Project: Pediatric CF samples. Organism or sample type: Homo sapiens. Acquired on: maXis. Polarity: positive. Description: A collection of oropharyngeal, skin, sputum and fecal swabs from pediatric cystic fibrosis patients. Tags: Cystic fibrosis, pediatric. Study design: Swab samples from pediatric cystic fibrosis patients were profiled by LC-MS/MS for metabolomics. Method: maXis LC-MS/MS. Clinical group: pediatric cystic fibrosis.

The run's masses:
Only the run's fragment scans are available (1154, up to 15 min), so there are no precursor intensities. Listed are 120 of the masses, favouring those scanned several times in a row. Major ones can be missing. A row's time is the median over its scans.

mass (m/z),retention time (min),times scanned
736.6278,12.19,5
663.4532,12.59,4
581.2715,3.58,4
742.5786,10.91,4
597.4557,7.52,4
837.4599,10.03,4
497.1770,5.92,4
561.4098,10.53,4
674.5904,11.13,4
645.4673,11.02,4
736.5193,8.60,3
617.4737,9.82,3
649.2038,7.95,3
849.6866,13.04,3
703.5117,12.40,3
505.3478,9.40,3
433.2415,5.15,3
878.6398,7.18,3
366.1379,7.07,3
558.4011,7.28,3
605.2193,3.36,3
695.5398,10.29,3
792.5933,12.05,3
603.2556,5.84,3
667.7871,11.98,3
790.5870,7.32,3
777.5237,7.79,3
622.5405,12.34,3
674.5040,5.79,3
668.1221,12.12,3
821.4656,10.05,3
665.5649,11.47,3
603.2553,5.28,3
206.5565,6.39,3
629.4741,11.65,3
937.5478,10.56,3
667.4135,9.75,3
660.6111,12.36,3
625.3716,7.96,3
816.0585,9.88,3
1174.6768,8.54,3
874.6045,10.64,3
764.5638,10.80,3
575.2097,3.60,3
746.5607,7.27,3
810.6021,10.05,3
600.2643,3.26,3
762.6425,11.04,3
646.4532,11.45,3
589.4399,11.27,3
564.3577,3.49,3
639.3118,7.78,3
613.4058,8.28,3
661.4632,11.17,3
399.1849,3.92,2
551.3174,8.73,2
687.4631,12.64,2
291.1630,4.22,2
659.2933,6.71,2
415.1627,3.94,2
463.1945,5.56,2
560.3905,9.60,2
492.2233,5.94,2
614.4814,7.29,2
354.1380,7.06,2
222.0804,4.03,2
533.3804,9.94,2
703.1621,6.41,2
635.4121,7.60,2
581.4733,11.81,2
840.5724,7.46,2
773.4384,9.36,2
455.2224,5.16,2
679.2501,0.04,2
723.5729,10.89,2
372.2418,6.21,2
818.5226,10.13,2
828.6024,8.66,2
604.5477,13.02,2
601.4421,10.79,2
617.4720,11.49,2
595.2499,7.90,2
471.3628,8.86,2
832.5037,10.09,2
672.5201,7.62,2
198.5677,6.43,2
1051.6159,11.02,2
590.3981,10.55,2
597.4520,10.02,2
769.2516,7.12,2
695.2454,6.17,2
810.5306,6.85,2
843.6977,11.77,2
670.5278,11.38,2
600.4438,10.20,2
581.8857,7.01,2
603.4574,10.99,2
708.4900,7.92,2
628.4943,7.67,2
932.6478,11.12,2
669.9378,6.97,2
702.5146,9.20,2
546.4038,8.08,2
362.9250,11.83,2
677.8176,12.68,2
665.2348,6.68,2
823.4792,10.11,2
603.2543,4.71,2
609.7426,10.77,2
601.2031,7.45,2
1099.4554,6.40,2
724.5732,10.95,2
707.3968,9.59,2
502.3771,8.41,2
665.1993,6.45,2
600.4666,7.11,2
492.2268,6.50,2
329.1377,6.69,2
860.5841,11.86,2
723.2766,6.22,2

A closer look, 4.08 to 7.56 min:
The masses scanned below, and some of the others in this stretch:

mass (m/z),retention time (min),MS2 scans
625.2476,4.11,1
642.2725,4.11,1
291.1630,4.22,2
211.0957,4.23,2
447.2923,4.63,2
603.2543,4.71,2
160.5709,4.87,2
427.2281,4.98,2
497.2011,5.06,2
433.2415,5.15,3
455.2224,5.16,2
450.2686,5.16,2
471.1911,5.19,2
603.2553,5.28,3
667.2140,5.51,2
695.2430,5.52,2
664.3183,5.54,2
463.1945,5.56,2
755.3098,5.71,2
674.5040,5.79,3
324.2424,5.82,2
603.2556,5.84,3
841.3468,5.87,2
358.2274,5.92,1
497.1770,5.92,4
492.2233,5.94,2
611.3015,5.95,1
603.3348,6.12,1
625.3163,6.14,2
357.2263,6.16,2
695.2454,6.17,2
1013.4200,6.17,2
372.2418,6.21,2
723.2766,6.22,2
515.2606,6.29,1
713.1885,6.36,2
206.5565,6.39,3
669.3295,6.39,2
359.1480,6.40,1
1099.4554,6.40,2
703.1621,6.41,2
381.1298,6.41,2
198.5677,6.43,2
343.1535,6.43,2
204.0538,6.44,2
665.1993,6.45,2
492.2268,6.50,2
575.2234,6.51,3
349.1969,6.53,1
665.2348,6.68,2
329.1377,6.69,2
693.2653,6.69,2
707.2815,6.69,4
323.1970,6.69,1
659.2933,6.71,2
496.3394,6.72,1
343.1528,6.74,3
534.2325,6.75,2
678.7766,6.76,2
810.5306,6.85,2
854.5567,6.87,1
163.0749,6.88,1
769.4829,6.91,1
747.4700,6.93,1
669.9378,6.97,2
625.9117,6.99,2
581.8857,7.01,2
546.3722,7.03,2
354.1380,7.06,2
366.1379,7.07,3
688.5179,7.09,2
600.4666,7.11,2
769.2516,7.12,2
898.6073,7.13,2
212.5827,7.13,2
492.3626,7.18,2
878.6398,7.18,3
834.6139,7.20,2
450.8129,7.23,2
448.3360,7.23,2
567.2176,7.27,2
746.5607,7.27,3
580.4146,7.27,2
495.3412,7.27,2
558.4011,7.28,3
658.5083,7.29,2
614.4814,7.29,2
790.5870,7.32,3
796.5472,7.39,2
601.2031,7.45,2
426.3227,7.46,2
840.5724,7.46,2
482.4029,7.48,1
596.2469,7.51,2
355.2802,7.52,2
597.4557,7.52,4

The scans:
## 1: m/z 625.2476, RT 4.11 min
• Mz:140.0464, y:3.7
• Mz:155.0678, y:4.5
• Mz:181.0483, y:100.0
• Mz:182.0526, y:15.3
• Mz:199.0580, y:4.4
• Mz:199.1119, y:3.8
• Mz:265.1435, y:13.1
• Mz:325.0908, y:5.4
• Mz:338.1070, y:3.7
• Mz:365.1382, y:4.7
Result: Tentatively COc1cc(C(=O)OCC2OC(OC3CC4(C)COC(C)(C3)C4(O)C=CC(C)=CC(=O)O)C(O)C(O)C2O)cc(OC)c1O or a related isomer (C30H40O14, [M+H]+).
Annotated peaks:
  181.0483 C9H9O4+
  265.1435 C15H21O4+
  325.0908 C15H17O8+

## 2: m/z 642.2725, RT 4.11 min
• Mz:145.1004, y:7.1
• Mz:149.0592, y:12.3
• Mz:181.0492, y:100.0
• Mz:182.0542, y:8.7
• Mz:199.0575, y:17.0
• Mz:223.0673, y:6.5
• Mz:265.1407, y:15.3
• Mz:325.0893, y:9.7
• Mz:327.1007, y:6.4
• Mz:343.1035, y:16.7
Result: Elutes with scan 1, and together they fit one molecule, C30H40O14, as [M+H]+ there and [M+NH4]+ here. That would make the ion C30H44NO14+.
Annotated peaks:
  145.1004 C11H13+
  149.0592 C9H9O2+
  181.0492 C9H9O4+
  325.0893 C15H17O8+
  327.1007 C22H15O3+
  343.1035 C18H17NO6+•

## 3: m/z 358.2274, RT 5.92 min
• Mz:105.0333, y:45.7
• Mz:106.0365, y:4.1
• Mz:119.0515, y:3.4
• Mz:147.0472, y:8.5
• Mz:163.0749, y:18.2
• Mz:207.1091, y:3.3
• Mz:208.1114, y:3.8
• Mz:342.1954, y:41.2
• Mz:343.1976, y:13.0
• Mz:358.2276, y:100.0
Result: Best ion formula, uncertain: C24H28N3+. A better scan would help confirm this.

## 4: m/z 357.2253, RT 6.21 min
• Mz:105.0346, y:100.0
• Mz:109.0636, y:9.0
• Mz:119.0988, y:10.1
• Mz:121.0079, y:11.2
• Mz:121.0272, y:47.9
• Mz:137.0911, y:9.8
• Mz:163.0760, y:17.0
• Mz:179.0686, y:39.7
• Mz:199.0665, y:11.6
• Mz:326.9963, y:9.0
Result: Best ion formula, uncertain: C19H33O6+. The call may need more than this one scan.

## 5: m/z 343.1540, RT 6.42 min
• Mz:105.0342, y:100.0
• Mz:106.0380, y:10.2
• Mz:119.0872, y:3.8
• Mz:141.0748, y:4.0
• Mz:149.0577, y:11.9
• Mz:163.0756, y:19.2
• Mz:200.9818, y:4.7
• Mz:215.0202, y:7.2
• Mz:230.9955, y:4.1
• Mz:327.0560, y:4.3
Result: Tentatively Di(propylene glycol) dibenzoate, CC(COCC(C)OC(=O)c1ccccc1)OC(=O)c1ccccc1 or a related isomer (C20H22O5, [M+H]+).
Annotated peaks:
  105.0342 C7H5O+
  163.0756 C10H11O2+
Ranked candidates for C20H22O5 [M+H]+:
  Di(propylene glycol) dibenzoate, CC(COCC(C)OC(=O)c1ccccc1)OC(=O)c1ccccc1 0.21
  2-(2-benzoyloxypropoxy)propyl benzoate, CC(COC(=O)c1ccccc1)OCC(C)OC(=O)c1ccccc1 0.03
  something else 0.76

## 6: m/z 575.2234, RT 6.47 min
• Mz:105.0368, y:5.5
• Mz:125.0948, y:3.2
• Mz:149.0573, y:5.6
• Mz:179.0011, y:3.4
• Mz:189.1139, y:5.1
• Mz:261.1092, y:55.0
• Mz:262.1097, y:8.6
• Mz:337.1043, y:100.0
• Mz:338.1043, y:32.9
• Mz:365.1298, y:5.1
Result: Best ion formula, uncertain: C31H36NaO9+.
Annotated peaks:
  149.0573 C7H10NaO2+
  261.1092 C13H18NaO4+

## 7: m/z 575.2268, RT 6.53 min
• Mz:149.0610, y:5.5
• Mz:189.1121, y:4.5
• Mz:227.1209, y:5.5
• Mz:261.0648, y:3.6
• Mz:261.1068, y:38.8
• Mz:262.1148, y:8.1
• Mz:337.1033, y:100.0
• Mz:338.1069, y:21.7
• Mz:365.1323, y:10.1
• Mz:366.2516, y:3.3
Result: Best ion formula, uncertain: C31H36NaO9+.
Annotated peaks:
  189.1121 C9H17O4+
  337.1033 C18H18NaO5+

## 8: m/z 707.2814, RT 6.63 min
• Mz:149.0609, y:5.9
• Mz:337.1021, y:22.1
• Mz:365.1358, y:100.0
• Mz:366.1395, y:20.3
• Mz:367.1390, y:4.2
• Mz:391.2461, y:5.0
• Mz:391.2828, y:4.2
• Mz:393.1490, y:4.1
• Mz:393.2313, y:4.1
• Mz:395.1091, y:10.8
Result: Best ion formula, uncertain: C40H44NaO10+. This ion alone may not settle the call.
Annotated peaks:
  337.1021 C18H18NaO5+
  395.1091 C20H20NaO7+

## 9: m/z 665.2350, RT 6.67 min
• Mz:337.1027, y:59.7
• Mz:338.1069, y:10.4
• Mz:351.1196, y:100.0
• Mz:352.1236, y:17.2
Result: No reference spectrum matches. Tentative formulas, best first: C37H38NaO10+ 0.16.

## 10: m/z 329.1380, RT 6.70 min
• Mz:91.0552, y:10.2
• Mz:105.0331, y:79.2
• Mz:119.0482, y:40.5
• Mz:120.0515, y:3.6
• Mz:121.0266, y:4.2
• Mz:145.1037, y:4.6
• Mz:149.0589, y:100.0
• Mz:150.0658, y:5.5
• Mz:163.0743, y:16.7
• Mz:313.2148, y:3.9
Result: Ion C19H21O5+, likely [M+H]+ of C19H20O5; structure open. A better scan would help confirm this.
Annotated peaks:
  105.0331 C7H5O+
  119.0482 C8H7O+
  149.0589 C9H9O2+
  163.0743 C10H11O2+

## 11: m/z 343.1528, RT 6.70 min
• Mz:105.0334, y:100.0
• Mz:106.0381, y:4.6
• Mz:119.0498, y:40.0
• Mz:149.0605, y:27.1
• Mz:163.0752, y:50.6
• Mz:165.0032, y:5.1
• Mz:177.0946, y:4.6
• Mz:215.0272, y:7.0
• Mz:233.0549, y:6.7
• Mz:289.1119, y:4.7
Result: Likely Di(propylene glycol) dibenzoate, CC(COCC(C)OC(=O)c1ccccc1)OC(=O)c1ccccc1 or a close isomer (C20H22O5, [M+H]+).
Annotated peaks:
  105.0334 C7H5O+
  119.0498 C8H7O+
  163.0752 C10H11O2+
Ranked candidates for C20H22O5 [M+H]+:
  Di(propylene glycol) dibenzoate, CC(COCC(C)OC(=O)c1ccccc1)OC(=O)c1ccccc1 0.44
  2-(2-benzoyloxypropoxy)propyl benzoate, CC(COC(=O)c1ccccc1)OCC(C)OC(=O)c1ccccc1 0.10
  3-(3-benzoyloxypropoxy)propyl benzoate, O=C(OCCCOCCCOC(=O)c1ccccc1)c1ccccc1 0.08
  2-(1-benzoyloxypropan-2-yloxy)propyl benzoate, CC(COC(=O)c1ccccc1)OC(C)COC(=O)c1ccccc1 0.03
  something else 0.35

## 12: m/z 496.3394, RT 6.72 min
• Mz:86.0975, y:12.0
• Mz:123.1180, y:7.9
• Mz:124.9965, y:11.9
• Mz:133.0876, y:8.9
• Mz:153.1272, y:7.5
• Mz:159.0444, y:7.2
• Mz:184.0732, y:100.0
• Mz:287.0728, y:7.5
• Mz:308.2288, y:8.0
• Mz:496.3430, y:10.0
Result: The ion is C24H51NO7P+.
Annotated peaks:
  153.1272 C10H17O+
  159.0444 C10H7O2+
  184.0732 C5H15NO4P+
  496.3430 precursor

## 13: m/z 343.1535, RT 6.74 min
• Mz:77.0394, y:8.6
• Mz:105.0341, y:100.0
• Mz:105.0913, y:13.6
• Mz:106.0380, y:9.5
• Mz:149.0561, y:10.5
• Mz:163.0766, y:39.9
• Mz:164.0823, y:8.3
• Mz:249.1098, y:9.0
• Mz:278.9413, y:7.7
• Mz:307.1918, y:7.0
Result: Likely Di(propylene glycol) dibenzoate, CC(COCC(C)OC(=O)c1ccccc1)OC(=O)c1ccccc1 or a close isomer (C20H22O5, [M+H]+). Likely class: Benzene and substituted derivatives.
Annotated peaks:
  105.0341 C7H5O+
  105.0913 C5H13O2+
Ranked candidates for C20H22O5 [M+H]+:
  Di(propylene glycol) dibenzoate, CC(COCC(C)OC(=O)c1ccccc1)OC(=O)c1ccccc1 0.43
  3-(2-benzoyloxypropoxy)propyl benzoate, CC(COCCCOC(=O)c1ccccc1)OC(=O)c1ccccc1 0.10
  2-(2-benzoyloxypropoxy)propyl benzoate, CC(COC(=O)c1ccccc1)OCC(C)OC(=O)c1ccccc1 0.09
  something else 0.38

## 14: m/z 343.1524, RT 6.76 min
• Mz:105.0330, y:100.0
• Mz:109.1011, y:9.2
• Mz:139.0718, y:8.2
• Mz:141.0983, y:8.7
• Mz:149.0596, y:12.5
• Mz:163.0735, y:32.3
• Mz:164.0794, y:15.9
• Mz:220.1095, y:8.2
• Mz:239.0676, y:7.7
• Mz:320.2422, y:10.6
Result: Tentatively Di(propylene glycol) dibenzoate, CC(COCC(C)OC(=O)c1ccccc1)OC(=O)c1ccccc1 or a related isomer (C20H22O5, [M+H]+).
Annotated peaks:
  105.0330 C7H5O+
  109.1011 C8H13+
  149.0596 C9H9O2+
Ranked candidates for C20H22O5 [M+H]+:
  Di(propylene glycol) dibenzoate, CC(COCC(C)OC(=O)c1ccccc1)OC(=O)c1ccccc1 0.41
  2-(2-benzoyloxypropoxy)propyl benzoate, CC(COC(=O)c1ccccc1)OCC(C)OC(=O)c1ccccc1 0.06
  something else 0.53

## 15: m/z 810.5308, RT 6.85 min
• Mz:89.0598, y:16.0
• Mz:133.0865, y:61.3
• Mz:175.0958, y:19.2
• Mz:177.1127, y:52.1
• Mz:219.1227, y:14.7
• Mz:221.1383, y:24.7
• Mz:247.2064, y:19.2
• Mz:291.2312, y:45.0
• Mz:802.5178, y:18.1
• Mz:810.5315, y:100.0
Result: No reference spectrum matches. Formula: undetermined. By mass alone: 89.0598 C4H9O2+. Commonly read as 89.0598 (polyethylene glycol unit), though other structures fit.

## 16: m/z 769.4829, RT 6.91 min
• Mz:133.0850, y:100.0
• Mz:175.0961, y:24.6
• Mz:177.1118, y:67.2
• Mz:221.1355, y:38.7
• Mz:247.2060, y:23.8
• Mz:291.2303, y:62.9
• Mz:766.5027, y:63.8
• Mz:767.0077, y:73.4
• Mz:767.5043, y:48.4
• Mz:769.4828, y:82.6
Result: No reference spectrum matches. Formula: undetermined.

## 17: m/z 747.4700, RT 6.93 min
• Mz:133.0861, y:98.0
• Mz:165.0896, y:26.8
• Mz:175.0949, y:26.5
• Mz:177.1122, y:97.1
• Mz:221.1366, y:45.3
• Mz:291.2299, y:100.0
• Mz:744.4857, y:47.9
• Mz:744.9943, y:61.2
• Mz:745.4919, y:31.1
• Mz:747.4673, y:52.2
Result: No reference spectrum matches. Formula: undetermined. By mass alone: 133.0861 C6H13O3+. Commonly read as 133.0861 (polyethylene glycol unit), though other structures fit.

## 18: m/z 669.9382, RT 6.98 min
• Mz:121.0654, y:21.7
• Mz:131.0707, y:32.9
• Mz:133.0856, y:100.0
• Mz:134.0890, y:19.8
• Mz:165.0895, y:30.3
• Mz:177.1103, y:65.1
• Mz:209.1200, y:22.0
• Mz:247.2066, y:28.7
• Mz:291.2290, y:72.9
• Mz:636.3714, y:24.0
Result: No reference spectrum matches. Formula: undetermined. By mass alone: 133.0856 C6H13O3+, 131.0707 C6H11O3+. Commonly read as 133.0856 (polyethylene glycol unit), though other structures fit.

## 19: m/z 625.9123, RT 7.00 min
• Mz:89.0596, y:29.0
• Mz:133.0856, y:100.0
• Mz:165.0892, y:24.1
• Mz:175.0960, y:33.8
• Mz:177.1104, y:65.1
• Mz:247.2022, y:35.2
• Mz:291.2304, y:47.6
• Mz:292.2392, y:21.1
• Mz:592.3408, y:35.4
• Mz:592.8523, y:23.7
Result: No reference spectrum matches. Formula: undetermined. By mass alone: 133.0856 C6H13O3+, 89.0596 C4H9O2+. Commonly read as 133.0856 (polyethylene glycol unit), 89.0596 (polyethylene glycol unit), though other structures fit.

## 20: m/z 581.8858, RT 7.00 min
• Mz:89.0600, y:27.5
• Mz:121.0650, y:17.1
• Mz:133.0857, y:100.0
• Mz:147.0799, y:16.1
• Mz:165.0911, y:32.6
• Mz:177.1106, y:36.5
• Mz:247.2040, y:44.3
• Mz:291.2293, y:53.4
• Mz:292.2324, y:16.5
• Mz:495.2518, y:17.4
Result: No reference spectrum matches. Formula: undetermined. By mass alone: 165.0911 C10H13O2+, 133.0857 C6H13O3+, 121.0650 C8H9O+, 89.0600 C4H9O2+. Commonly read as 133.0857 (polyethylene glycol unit), 89.0600 (polyethylene glycol unit), though other structures fit.

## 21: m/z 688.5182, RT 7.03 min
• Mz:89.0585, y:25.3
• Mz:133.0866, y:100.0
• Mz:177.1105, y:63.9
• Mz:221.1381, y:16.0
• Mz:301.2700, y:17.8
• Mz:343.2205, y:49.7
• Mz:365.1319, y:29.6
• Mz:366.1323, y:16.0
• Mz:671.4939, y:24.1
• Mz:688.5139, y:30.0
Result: Best ion formula, uncertain: C34H74NO12+. A better scan would help confirm this.

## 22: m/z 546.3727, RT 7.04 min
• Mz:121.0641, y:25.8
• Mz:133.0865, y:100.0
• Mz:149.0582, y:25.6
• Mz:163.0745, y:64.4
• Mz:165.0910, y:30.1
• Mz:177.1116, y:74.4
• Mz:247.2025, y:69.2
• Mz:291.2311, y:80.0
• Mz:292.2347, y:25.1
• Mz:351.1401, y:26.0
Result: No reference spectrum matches. Formula: undetermined. By mass alone: 165.0910 C10H13O2+.

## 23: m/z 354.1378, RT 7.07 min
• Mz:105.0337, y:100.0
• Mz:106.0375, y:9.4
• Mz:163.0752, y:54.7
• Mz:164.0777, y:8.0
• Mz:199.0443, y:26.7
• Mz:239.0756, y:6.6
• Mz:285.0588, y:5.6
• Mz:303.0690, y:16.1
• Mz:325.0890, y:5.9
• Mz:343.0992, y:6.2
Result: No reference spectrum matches. Tentative formulas, best first: C13H24NO10+ 0.43.

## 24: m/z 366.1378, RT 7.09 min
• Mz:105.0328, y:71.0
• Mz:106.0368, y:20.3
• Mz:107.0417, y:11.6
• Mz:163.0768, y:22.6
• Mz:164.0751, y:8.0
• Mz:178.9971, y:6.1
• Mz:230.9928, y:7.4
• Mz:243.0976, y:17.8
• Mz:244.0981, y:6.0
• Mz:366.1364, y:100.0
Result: Best ion formula, uncertain: C14H24NO10+. Possibly formed in the source.

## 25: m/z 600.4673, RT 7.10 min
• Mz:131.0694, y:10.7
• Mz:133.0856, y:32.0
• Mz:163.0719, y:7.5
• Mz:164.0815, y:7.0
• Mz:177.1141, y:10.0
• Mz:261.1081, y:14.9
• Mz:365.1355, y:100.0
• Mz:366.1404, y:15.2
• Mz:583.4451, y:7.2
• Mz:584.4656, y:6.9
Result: Best ion formula, uncertain: C30H66NO10+. Some main peaks are unassigned, so the spectrum may be mixed.

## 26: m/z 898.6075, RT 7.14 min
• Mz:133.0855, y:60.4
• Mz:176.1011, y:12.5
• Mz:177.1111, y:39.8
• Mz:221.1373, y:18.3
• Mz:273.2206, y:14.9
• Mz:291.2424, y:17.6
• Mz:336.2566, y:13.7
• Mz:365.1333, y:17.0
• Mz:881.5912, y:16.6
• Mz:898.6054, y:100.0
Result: Best ion formula, uncertain: C45H88NO16+. A better scan would help confirm this.

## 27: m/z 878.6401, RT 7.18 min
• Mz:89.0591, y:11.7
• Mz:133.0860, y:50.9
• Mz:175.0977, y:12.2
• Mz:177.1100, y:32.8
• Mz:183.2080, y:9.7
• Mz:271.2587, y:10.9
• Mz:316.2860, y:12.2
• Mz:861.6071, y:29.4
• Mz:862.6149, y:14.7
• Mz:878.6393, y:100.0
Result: Best ion formula, uncertain: C43H92NO16+. A better scan would help confirm this.

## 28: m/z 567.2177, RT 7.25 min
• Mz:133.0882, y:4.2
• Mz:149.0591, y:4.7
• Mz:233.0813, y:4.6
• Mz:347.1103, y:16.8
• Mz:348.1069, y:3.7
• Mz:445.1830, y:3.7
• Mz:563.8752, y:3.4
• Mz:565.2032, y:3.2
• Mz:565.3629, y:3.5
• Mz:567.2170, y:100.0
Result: Tentatively 10-Deacetylbaccatin III, CC(=O)OC12COC1CC(O)C1(C)C(=O)C(O)C3=C(C)C(O)CC(O)(C(OC(=O)c4ccccc4)C21)C3(C)C or a related isomer (C29H36O10, [M+Na]+).
Annotated peaks:
  149.0591 C9H9O2+
  233.0813 C13H13O4+
  567.2170 precursor
Ranked candidates for C29H36O10 [M+Na]+:
  10-Deacetylbaccatin III, CC(=O)OC12COC1CC(O)C1(C)C(=O)C(O)C3=C(C)C(O)CC(O)(C(OC(=O)c4ccccc4)C21)C3(C)C 0.34
  something else 0.66

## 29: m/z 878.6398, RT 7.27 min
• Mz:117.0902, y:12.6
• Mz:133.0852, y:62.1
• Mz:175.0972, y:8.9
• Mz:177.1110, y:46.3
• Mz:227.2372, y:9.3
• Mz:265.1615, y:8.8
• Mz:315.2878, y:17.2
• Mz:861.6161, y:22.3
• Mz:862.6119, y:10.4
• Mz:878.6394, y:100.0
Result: Ion C43H92NO16+, likely [M+NH4]+ of C43H88O16; structure open.
Annotated peaks:
  117.0902 C6H13O2+
  133.0852 C6H13O3+
  177.1110 C8H17O4+
  227.2372 C15H31O+
  315.2878 C19H39O3+
  861.6161 C43H89O16+ (NH3 lost)
  878.6394 precursor
Ranked candidates for C43H88O16 [M+NH4]+:
  CCCCCCCCCCCCCOCCOCCOCCOCCOCCOCCOCCOCCOCCOCCOCCOCCOCCOCCOCCO 0.42
  CC(C)CCCCCCCCCCOCCOCCOCCOCCOCCOCCOCCOCCOCCOCCOCCOCCOCCOCCOCCO 0.07
  something else 0.51

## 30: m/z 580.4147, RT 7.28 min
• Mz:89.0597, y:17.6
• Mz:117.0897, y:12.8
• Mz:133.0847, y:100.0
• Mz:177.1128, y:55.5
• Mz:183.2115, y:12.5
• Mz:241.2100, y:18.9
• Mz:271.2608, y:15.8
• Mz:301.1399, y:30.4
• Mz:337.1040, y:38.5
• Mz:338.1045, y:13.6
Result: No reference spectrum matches. Formula: undetermined. By mass alone: 89.0597 C4H9O2+. Commonly read as 89.0597 (polyethylene glycol unit), though other structures fit.

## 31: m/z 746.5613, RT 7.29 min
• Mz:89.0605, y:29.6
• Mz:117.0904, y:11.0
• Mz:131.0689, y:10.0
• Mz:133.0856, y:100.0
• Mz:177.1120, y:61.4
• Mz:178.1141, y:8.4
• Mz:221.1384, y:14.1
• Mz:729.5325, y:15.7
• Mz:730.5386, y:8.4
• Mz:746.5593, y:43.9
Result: Best ion formula, uncertain: C37H80NO13+.
Annotated peaks:
  117.0904 C6H13O2+
  133.0856 C6H13O3+
  177.1120 C8H17O4+
  221.1384 C10H21O5+
  729.5325 C37H77O13+ (NH3 lost)
  746.5593 precursor
Ranked candidates for C37H76O13 [M+NH4]+:
  CCCCCCCCCCCCCOCCOCCOCCOCCOCCOCCOCCOCCOCCOCCOCCOCCO 0.28
  CC(C)CCCCCCCCCCOCCOCCOCCOCCOCCOCCOCCOCCOCCOCCOCCOCCO 0.04
  CCCCCCC(CCCCC)COCCOCCOCCOCCOCCOCCOCCOCCOCCOCCOCCOCCO 0.03
  something else 0.65

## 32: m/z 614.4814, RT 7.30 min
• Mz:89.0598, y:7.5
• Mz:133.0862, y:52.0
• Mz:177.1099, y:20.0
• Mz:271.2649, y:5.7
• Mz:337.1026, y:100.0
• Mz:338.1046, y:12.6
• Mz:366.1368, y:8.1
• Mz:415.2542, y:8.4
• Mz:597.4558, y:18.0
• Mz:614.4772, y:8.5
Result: Best ion formula, uncertain: C31H68NO10+.

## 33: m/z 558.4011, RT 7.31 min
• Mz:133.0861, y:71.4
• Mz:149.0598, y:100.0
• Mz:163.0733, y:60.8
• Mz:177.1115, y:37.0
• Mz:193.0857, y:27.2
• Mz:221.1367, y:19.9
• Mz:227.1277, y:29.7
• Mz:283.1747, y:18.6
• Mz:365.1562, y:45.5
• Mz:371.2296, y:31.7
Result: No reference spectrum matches. Formula: undetermined. By mass alone: 133.0861 C6H13O3+. Commonly read as 133.0861 (polyethylene glycol unit), though other structures fit.

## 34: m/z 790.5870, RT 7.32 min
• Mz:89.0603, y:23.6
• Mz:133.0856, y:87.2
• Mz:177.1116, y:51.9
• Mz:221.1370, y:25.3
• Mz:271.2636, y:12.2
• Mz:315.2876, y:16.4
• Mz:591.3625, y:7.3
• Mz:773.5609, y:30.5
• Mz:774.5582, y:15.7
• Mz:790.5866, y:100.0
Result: Best ion formula, uncertain: C39H84NO14+.
Annotated peaks:
  89.0603 C4H9O2+
  133.0856 C6H13O3+
  177.1116 C8H17O4+
  221.1370 C10H21O5+
  271.2636 C17H35O2+
  315.2876 C19H39O3+
  773.5609 C39H81O14+ (NH3 lost)
  774.5582 C38H80NO14+ (CH4 lost)
  790.5866 precursor
Ranked candidates for C39H80O14 [M+NH4]+:
  CCCCCCCCCCCCCOCCOCCOCCOCCOCCOCCOCCOCCOCCOCCOCCOCCOCCO 0.22
  CC(C)CCCCCCCCCCOCCOCCOCCOCCOCCOCCOCCOCCOCCOCCOCCOCCOCCO 0.04
  something else 0.74

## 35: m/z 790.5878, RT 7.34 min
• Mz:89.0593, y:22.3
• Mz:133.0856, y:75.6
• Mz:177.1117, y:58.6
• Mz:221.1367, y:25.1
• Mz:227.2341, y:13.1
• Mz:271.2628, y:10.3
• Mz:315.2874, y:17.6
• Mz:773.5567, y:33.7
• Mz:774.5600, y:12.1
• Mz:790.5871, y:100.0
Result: Best ion formula, uncertain: C39H84NO14+.
Annotated peaks:
  89.0593 C4H9O2+
  133.0856 C6H13O3+
  177.1117 C8H17O4+
  221.1367 C10H21O5+
  271.2628 C17H35O2+
  315.2874 C19H39O3+
  773.5567 C39H81O14+ (NH3 lost)
  790.5871 precursor
Ranked candidates for C39H80O14 [M+NH4]+:
  CCCCCCCCCCCCCOCCOCCOCCOCCOCCOCCOCCOCCOCCOCCOCCOCCOCCO 0.22
  CC(C)CCCCCCCCCCOCCOCCOCCOCCOCCOCCOCCOCCOCCOCCOCCOCCOCCO 0.04
  something else 0.74

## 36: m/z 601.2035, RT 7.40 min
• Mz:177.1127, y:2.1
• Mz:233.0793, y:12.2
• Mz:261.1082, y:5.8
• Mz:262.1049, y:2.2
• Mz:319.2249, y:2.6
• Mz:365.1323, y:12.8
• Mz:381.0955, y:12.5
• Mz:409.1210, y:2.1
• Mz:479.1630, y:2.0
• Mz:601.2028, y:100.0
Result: Best ion formula, uncertain: C32H34NaO10+. A better scan would help confirm this.
Annotated peaks:
  233.0793 C13H13O4+
  261.1082 C13H18NaO4+
  365.1323 C29H17+
  381.0955 C21H17O7+
  601.2028 precursor

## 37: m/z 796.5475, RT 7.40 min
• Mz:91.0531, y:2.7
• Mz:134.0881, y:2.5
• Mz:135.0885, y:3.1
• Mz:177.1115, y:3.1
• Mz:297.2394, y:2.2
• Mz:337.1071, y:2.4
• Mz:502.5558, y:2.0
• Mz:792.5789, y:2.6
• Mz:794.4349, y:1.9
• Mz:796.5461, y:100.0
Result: Best ion formula, uncertain: C44H79NO9P+. A better scan would help confirm this.

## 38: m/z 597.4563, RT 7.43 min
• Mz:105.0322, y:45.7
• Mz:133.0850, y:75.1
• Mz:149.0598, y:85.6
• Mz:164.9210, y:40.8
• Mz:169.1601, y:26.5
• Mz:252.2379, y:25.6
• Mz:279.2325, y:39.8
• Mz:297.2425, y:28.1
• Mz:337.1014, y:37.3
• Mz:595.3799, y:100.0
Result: Best ion formula, uncertain: C31H65O10+. A better scan would help confirm this. Some main peaks are unassigned, so the spectrum may be mixed.

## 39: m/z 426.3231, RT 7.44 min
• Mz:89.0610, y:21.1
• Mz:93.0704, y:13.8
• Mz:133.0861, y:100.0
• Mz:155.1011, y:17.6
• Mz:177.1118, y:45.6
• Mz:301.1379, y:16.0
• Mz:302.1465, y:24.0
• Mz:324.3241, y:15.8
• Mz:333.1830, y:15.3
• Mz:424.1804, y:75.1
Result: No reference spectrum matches. Formula: undetermined. By mass alone: 133.0861 C6H13O3+, 93.0704 C7H9+. Commonly read as 133.0861 (polyethylene glycol unit), though other structures fit.

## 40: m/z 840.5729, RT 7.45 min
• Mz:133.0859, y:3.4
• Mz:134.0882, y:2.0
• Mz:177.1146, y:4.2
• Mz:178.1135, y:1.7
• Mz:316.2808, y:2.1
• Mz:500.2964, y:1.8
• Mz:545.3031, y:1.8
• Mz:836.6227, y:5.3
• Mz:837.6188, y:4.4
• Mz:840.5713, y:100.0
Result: Best ion formula, uncertain: C46H83NO10P+. A better scan would help confirm this.

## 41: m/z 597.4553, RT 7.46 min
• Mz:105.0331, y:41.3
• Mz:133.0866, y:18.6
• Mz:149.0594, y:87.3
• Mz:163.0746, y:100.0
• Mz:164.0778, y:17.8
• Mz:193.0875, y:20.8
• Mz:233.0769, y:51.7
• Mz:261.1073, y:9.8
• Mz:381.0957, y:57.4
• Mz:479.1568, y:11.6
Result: Best ion formula, uncertain: C31H65O10+. A better scan would help confirm this.
Annotated peaks:
  105.0331 C7H5O+
  149.0594 C9H9O2+
  163.0746 C10H11O2+
Ranked candidates for C31H64O10 [M+H]+:
  CCCCCCCCCCCCCOCCOCCOCCOCCOCCOCCOCCOCCOCCO 0.09
  CC(C)CCCCCCCCCCOCCOCCOCCOCCOCCOCCOCCOCCOCCO 0.04
  COCCCCCCC(OC)C(CCCCCCCCOCCOCCOCCOCCOCCOCCO)OC 0.03
  something else 0.84

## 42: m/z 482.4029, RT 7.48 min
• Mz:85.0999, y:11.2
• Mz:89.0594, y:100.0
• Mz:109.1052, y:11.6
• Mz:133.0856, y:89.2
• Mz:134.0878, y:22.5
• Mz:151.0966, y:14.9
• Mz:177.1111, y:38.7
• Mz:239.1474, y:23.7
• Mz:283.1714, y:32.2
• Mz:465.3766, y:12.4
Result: Ion C25H56NO7+, likely [M+NH4]+ of C25H52O7; structure open.
Annotated peaks:
  85.0999 C6H13+
  151.0966 C6H15O4+
  239.1474 C10H23O6+
  465.3766 C25H53O7+ (NH3 lost)

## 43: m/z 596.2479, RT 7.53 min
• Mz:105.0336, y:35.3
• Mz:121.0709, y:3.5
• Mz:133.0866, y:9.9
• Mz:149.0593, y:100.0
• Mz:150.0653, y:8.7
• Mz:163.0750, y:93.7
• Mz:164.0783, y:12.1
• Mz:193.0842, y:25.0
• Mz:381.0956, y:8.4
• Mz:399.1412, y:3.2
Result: Ion C32H38NO10+, likely [M+NH4]+ of C32H34O10; structure open.
Annotated peaks:
  105.0336 C7H5O+
  149.0593 C9H9O2+
  163.0750 C10H11O2+
  381.0956 C21H17O7+

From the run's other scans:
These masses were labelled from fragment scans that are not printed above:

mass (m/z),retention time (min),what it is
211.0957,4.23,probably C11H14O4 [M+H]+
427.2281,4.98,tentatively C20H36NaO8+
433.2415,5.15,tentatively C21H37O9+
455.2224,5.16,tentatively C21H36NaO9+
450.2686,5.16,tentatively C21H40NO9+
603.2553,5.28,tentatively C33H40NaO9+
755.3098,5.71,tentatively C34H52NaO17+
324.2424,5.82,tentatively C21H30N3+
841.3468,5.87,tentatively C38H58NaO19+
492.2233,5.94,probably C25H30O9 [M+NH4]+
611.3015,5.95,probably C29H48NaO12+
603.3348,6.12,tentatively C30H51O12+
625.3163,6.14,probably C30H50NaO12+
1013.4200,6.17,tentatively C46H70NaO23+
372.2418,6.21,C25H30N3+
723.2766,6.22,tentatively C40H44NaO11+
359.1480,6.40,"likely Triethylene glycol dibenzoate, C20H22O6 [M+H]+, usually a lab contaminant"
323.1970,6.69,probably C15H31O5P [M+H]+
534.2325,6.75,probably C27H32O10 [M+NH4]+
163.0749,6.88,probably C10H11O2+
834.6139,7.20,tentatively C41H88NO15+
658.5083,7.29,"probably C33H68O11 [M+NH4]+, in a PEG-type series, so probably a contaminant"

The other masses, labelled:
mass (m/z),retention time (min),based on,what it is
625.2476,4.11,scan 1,"tentatively COc1cc(C(=O)OCC2OC(OC3CC4(C)COC(C)(C3)C4(O)C=CC(C)=CC(=O)O)C(O)C(O)C2O)cc(OC)c1O or an isomer, C30H40O14 [M+H]+"
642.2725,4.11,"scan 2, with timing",probably [M+NH4]+ of the molecule that gives 625.2476 (C30H40O14)
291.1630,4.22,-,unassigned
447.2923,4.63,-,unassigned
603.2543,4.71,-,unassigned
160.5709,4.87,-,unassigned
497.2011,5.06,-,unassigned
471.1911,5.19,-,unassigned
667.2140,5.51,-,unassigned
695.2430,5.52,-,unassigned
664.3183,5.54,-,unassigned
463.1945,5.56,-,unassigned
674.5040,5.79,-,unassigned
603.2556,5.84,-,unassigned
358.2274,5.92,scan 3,tentatively C24H28N3+
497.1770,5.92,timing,probably [M+Na]+ of the molecule that gives 492.2233 (C25H30O9)
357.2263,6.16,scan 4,tentatively C19H33O6+
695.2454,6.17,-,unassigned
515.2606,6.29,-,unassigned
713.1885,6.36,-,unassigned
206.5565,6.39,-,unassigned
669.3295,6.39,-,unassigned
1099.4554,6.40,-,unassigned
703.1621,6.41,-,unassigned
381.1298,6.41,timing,"probably [M+Na]+ of the molecule that gives 359.1480 (likely Triethylene glycol dibenzoate), usually a lab contaminant"
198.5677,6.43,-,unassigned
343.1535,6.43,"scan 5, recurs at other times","tentatively Di(propylene glycol) dibenzoate or an isomer, C20H22O5 [M+H]+, usually a lab contaminant (perhaps background, or a peak's tail)"
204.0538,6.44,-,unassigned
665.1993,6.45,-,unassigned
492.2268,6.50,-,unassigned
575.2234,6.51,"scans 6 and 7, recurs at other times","tentatively C31H36NaO9+ (perhaps background, or a peak's tail)"
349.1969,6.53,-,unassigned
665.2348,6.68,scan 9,unassigned
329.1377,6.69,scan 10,probably C19H20O5 [M+H]+
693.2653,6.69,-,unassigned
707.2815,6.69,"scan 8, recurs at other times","tentatively C40H44NaO10+ (perhaps background, or a peak's tail)"
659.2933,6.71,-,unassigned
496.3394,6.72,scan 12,C24H51NO7P+
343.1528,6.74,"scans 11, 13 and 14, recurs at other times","likely Di(propylene glycol) dibenzoate or an isomer, C20H22O5 [M+H]+, usually a lab contaminant (perhaps background, or a peak's tail)"
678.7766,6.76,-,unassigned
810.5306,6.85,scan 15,unassigned
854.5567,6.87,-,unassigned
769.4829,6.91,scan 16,unassigned
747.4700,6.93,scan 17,unassigned
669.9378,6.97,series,"probably an ethoxylated polymer, one of a series with steps of C2H4O"
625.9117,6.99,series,"probably an ethoxylated polymer, one of a series with steps of C2H4O"
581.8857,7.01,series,"probably an ethoxylated polymer, one of a series with steps of C2H4O"
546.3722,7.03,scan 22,unassigned
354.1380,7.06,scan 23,unassigned
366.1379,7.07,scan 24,tentatively C14H24NO10+
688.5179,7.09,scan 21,tentatively C34H74NO12+
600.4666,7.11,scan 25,tentatively C30H66NO10+ (the spectrum may be mixed)
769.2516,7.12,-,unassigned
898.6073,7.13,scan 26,tentatively C45H88NO16+
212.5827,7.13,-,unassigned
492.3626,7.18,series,"probably an ethoxylated polymer, one of a series with steps of C2H4O"
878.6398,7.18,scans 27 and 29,probably C43H88O16 [M+NH4]+
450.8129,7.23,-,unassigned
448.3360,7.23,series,"probably an ethoxylated polymer, one of a series with steps of C2H4O"
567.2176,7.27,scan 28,"tentatively 10-Deacetylbaccatin III or an isomer, C29H36O10 [M+Na]+"
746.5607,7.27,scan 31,tentatively C37H80NO13+
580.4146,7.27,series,"probably an ethoxylated polymer, one of a series with steps of C2H4O"
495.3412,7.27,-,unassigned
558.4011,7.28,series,"probably an ethoxylated polymer, one of a series with steps of C2H4O"
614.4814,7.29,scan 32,"tentatively C31H68NO10+, in a PEG-type series, so probably a contaminant"
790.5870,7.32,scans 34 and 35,tentatively C39H84NO14+
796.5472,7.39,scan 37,tentatively C44H79NO9P+
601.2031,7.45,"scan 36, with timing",probably [M+Na]+ of the molecule that gives 596.2469 (C32H34O10)
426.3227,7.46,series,"probably an ethoxylated polymer, one of a series with steps of C2H4O"
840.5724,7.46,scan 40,tentatively C46H83NO10P+
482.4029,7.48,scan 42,"probably C25H52O7 [M+NH4]+, in a PEG-type series, so probably a contaminant"
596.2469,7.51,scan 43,probably C32H34O10 [M+NH4]+
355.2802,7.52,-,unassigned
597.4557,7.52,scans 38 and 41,tentatively C31H65O10+ (the spectrum may be mixed)

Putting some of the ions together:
- At 4.11 min, 2 masses probably come from one molecule, tentatively COc1cc(C(=O)OCC2OC(OC3CC4(C)COC(C)(C3)C4(O)C=CC(C)=CC(=O)O)C(O)C(O)C2O)cc(OC)c1O or an isomer (C30H40O14): 625.2476 [M+H]+ and 642.2725 [M+NH4]+.
- At 5.94 min, 2 masses probably come from one molecule, C25H30O9: 492.2233 [M+NH4]+ and 497.1770 [M+Na]+.
- At 6.40 min, 2 masses probably come from one molecule, likely Triethylene glycol dibenzoate (C20H22O6), usually a lab contaminant: 359.1480 [M+H]+ and 381.1298 [M+Na]+.
- At 7.51 min, 2 masses probably come from one molecule, C32H34O10: 596.2469 [M+NH4]+ and 601.2031 [M+Na]+.